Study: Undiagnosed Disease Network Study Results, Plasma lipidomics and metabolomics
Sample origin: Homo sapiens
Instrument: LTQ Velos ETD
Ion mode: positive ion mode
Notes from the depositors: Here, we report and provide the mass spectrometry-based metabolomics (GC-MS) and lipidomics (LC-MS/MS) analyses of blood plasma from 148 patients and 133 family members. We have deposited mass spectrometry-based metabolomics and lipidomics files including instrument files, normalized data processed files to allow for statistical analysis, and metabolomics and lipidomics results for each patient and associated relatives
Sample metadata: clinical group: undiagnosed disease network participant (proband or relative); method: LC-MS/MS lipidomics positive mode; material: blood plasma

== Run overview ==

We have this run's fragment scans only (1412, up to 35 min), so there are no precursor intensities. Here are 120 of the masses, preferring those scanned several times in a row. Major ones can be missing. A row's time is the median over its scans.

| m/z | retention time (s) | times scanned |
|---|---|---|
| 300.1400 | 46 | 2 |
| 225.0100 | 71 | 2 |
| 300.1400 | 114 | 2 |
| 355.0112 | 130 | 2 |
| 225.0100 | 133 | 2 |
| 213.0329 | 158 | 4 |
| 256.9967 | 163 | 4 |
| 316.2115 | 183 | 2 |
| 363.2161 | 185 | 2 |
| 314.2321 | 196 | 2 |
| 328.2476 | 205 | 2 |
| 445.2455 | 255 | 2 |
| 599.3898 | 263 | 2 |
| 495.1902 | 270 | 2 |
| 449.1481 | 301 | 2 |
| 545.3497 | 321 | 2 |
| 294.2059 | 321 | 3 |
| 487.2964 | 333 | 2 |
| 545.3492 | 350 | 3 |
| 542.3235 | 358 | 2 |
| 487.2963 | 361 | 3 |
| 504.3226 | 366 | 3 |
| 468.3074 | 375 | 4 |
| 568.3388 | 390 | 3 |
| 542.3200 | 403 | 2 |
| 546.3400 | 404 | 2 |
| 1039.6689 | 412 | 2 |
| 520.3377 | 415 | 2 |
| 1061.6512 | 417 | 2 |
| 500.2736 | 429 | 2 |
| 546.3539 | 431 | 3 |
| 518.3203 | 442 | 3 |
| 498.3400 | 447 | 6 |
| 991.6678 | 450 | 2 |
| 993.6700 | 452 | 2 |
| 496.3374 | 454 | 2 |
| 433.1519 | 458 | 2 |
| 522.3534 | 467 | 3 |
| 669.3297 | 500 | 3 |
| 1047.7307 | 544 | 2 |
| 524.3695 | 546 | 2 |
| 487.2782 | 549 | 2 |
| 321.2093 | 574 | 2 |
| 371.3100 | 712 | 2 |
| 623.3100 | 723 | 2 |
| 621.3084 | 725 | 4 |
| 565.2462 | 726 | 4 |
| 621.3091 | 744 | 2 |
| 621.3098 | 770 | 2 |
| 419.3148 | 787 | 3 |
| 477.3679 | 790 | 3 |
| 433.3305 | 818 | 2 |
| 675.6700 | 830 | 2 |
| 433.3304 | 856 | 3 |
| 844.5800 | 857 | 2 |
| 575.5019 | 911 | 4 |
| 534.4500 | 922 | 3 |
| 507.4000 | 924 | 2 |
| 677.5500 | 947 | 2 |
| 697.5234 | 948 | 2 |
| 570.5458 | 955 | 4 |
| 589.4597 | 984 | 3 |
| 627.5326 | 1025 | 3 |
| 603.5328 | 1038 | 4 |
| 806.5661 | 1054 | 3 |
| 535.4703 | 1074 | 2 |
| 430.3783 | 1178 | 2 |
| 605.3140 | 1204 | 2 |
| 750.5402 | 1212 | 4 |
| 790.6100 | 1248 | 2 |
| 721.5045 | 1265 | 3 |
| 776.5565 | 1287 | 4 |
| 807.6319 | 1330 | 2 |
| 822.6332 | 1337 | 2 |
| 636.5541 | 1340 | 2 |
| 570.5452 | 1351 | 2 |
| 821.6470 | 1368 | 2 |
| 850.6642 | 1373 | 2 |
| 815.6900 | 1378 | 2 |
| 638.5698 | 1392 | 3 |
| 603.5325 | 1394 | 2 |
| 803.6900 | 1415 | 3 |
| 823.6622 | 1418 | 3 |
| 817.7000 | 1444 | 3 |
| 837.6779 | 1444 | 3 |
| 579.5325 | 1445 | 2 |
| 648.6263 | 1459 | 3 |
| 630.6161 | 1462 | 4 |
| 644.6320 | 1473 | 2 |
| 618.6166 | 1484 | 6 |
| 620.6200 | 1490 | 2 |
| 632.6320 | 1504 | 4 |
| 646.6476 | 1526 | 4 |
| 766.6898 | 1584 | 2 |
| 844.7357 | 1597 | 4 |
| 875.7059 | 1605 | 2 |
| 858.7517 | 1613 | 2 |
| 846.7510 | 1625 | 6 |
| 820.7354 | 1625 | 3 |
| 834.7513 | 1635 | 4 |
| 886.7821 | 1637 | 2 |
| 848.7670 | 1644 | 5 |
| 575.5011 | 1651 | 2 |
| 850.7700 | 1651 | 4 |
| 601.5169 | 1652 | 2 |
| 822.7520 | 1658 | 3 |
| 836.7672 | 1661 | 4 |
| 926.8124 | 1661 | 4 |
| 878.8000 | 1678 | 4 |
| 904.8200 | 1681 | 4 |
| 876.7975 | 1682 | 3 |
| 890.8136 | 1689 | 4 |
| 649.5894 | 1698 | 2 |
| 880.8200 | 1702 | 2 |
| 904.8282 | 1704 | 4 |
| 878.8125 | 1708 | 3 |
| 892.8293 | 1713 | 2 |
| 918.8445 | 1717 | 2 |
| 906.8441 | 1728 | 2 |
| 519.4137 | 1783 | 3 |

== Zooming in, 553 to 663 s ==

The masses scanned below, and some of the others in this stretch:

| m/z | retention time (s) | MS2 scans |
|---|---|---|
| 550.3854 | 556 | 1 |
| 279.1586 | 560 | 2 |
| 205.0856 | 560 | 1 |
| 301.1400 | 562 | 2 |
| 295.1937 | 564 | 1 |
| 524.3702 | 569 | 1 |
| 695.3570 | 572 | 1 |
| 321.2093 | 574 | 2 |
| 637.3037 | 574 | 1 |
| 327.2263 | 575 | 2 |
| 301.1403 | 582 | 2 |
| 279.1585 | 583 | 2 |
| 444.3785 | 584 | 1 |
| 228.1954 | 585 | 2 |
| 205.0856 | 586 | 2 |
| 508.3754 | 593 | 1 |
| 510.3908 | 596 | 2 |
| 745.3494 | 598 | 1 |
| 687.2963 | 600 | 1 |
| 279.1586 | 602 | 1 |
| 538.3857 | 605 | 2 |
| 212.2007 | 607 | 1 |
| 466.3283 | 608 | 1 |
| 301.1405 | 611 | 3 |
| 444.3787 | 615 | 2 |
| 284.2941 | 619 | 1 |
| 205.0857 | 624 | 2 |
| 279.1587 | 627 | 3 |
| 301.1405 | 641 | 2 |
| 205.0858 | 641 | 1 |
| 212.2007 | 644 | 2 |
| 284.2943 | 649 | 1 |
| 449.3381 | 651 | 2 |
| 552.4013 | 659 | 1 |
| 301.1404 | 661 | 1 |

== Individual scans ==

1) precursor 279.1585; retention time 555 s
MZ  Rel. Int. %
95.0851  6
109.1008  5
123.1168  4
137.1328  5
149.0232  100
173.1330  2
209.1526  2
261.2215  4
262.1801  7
[M+H]+ of C16H22O4; a weak lead is Dibutyl phthalate, CCCCOC(=O)c1ccccc1C(=O)OCCCC or something close to it.
Assigned peaks:
95.0851 = C7H11+
109.1008 = C8H13+
123.1168 = C9H15+
137.1328 = C10H17+
149.0232 = C8H5O3+

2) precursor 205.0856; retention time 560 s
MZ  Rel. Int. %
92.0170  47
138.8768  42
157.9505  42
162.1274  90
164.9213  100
Ion formula probably C12H13O3+. A better scan would help confirm this.

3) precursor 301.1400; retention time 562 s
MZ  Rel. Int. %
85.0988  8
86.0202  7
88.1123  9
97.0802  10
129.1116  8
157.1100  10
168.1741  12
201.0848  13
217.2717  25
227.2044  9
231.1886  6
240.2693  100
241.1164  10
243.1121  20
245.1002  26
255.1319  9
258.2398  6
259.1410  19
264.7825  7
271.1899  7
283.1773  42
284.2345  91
The ion is C16H22NaO4+. This ion alone may not settle the call. Some main peaks are unassigned, so the spectrum may be mixed.

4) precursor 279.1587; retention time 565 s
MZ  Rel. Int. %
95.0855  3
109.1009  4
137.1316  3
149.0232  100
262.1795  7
[M+H]+ of C16H22O4; a weak lead is Dibutyl phthalate, CCCCOC(=O)c1ccccc1C(=O)OCCCC or something close to it. Class: Benzene and substituted derivatives.
Assigned peaks:
109.1009 = C8H13+
149.0232 = C8H5O3+

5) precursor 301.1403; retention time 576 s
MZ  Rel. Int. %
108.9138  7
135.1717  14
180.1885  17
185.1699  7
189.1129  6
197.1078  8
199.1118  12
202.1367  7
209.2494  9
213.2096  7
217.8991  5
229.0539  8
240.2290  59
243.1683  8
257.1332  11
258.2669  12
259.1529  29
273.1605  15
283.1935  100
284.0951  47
The ion is C16H22NaO4+. This ion alone may not settle the call. Some main peaks are unassigned, so the spectrum may be mixed.

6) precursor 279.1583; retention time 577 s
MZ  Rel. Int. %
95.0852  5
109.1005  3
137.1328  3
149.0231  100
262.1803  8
[M+H]+ of C16H22O4; a weak lead is Dibutyl phthalate, CCCCOC(=O)c1ccccc1C(=O)OCCCC or something close to it.
Assigned peaks:
95.0852 = C7H11+
149.0231 = C8H5O3+

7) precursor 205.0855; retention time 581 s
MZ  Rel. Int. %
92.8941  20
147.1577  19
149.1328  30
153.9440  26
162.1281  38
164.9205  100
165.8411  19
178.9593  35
Ion formula probably C12H13O3+. A better scan would help confirm this.

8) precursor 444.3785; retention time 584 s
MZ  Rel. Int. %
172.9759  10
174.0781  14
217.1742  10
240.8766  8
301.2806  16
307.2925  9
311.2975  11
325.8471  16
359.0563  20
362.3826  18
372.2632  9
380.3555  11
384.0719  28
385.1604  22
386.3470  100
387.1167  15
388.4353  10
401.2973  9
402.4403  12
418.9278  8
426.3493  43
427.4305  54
Likely siloxane background ion. A better scan would help confirm this.

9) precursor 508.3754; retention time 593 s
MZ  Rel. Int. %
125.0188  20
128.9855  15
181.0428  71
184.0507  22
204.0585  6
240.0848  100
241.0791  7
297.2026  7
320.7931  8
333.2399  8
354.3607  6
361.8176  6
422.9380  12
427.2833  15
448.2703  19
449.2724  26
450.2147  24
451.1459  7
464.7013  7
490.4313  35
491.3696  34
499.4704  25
Ion formula probably C26H55NO6P+. A better scan would help confirm this.

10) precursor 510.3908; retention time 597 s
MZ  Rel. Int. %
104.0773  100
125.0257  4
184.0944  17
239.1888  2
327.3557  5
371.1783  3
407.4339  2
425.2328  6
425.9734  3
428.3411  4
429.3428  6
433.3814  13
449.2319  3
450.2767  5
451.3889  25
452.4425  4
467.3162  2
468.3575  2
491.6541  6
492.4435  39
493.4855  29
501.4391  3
Ion formula probably C26H57NO6P+. A better scan would help confirm this. Some main peaks are unassigned, so the spectrum may be mixed.

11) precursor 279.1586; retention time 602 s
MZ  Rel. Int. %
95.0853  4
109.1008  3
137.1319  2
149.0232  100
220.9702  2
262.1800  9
Likely formula C16H22O4 ([M+H]+, ion C16H23O4+).
Assigned peaks:
149.0232 = C8H5O3+

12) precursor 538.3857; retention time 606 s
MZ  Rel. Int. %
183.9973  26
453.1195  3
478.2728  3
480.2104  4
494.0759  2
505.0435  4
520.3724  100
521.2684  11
Ion formula probably C27H57NO7P+. A better scan would help confirm this.

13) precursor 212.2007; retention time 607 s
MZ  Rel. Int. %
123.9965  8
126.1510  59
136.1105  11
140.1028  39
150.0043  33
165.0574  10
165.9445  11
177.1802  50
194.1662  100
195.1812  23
Ion formula probably C13H26NO+. A better scan would help confirm this. Some main peaks are unassigned, so the spectrum may be mixed.

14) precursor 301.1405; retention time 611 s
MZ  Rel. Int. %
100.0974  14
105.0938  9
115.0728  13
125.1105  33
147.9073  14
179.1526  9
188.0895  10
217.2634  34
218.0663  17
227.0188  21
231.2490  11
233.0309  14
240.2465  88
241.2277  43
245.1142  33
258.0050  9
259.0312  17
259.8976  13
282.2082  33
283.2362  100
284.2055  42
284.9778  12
Ion formula probably C16H22NaO4+. A better scan would help confirm this. Some main peaks are unassigned, so the spectrum may be mixed.

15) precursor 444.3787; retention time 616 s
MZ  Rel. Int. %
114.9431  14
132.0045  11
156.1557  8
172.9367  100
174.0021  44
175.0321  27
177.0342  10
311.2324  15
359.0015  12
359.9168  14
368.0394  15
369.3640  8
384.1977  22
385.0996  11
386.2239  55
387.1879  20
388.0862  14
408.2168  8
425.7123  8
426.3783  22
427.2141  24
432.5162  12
Likely siloxane background ion. A better scan would help confirm this.

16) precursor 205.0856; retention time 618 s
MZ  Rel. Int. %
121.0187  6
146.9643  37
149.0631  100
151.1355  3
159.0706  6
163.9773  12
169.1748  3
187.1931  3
Ion formula probably C12H13O3+. A better scan would help confirm this. Some main peaks are unassigned, so the spectrum may be mixed.

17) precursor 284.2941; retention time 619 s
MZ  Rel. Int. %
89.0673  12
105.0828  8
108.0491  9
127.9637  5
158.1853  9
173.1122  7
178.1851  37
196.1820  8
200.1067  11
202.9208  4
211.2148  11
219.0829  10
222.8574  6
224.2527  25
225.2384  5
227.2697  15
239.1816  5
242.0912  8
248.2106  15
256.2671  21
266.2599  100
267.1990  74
Ion formula probably C18H38NO+.

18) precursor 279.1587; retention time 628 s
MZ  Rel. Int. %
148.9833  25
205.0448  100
The ion is C16H23O4+. A better scan would help confirm this. Some main peaks are unassigned, so the spectrum may be mixed.

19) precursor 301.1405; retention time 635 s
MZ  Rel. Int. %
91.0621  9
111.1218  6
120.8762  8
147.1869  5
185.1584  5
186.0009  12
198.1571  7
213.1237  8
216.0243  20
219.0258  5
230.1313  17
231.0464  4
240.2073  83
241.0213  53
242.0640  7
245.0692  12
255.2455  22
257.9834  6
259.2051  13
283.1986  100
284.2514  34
The ion is C16H22NaO4+. This ion alone may not settle the call. Some main peaks are unassigned, so the spectrum may be mixed.

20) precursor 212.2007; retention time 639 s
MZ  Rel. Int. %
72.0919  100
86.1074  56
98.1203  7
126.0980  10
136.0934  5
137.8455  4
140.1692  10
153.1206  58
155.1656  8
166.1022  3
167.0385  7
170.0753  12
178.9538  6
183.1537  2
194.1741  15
Ion formula probably C13H26NO+. A better scan would help confirm this. Some main peaks are unassigned, so the spectrum may be mixed.

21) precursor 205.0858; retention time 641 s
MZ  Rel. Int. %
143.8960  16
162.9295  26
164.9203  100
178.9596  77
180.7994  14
Likely inorganic or metal-containing ion. A better scan would help confirm this.

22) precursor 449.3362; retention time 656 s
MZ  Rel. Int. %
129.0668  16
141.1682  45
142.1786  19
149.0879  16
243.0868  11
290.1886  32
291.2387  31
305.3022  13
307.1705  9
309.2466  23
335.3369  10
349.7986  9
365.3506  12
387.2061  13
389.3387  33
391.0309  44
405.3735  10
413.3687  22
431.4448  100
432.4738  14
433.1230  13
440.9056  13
Ion formula probably C26H45N2O4+. A better scan would help confirm this. Some main peaks are unassigned, so the spectrum may be mixed.

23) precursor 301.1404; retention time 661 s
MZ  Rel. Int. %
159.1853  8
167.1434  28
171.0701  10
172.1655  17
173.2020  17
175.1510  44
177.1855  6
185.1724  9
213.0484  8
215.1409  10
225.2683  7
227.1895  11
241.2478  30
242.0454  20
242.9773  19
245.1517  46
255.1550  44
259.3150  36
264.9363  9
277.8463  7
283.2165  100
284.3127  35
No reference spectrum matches. Formula: undetermined. Neutral losses: C3H2O3 to 215.1409. Fragments with one fitting formula: 167.1434 C11H19O+.

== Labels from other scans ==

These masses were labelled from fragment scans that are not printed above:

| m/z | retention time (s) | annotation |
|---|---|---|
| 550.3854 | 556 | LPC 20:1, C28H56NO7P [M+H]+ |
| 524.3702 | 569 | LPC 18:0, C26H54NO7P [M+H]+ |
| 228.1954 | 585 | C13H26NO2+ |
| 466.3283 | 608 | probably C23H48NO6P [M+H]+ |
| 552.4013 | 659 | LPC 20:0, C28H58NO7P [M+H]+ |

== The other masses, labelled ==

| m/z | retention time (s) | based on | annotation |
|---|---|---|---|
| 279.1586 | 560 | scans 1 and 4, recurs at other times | tentatively Dibutyl phthalate or an isomer, C16H22O4 [M+H]+, usually a lab contaminant (perhaps background, or a peak's tail) |
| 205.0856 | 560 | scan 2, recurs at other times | tentatively C12H13O3+ (perhaps background, or a peak's tail) |
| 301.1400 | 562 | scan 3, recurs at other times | probably C16H22NaO4+ (the spectrum may be mixed) (perhaps background, or a peak's tail) |
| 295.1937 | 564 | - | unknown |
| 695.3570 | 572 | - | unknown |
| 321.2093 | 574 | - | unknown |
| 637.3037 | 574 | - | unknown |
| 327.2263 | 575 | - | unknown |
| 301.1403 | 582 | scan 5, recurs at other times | probably C16H22NaO4+ (the spectrum may be mixed) (perhaps background, or a peak's tail) |
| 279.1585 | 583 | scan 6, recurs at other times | tentatively Dibutyl phthalate or an isomer, C16H22O4 [M+H]+, usually a lab contaminant (perhaps background, or a peak's tail) |
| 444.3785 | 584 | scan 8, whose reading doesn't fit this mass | unknown |
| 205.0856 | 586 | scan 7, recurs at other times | tentatively C12H13O3+ (perhaps background, or a peak's tail) |
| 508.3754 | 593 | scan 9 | tentatively C26H55NO6P+ |
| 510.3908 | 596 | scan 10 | tentatively C26H57NO6P+ (the spectrum may be mixed) |
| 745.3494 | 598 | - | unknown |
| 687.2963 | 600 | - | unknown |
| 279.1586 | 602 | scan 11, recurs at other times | probably C16H22O4 [M+H]+ (perhaps background, or a peak's tail) |
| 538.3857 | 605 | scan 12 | tentatively C27H57NO7P+ |
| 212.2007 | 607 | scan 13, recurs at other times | tentatively C13H26NO+ (the spectrum may be mixed) (perhaps background, or a peak's tail) |
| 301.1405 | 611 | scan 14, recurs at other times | tentatively C16H22NaO4+ (the spectrum may be mixed) (perhaps background, or a peak's tail) |
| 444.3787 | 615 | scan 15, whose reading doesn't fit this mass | unknown |
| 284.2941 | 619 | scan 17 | tentatively C18H38NO+ |
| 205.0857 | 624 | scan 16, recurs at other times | tentatively C12H13O3+ (the spectrum may be mixed) (perhaps background, or a peak's tail) |
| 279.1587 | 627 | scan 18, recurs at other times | probably C16H23O4+ (the spectrum may be mixed) (perhaps background, or a peak's tail) |
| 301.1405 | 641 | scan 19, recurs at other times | probably C16H22NaO4+ (the spectrum may be mixed) (perhaps background, or a peak's tail) |
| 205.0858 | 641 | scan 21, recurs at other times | probably an inorganic or metal-containing ion (perhaps background, or a peak's tail) |
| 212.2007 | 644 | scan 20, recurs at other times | tentatively C13H26NO+ (the spectrum may be mixed) (perhaps background, or a peak's tail) |
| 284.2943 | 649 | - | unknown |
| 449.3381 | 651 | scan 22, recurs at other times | tentatively C26H45N2O4+ (the spectrum may be mixed) (perhaps background, or a peak's tail) |
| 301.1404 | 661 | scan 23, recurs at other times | unknown (perhaps background, or a peak's tail) |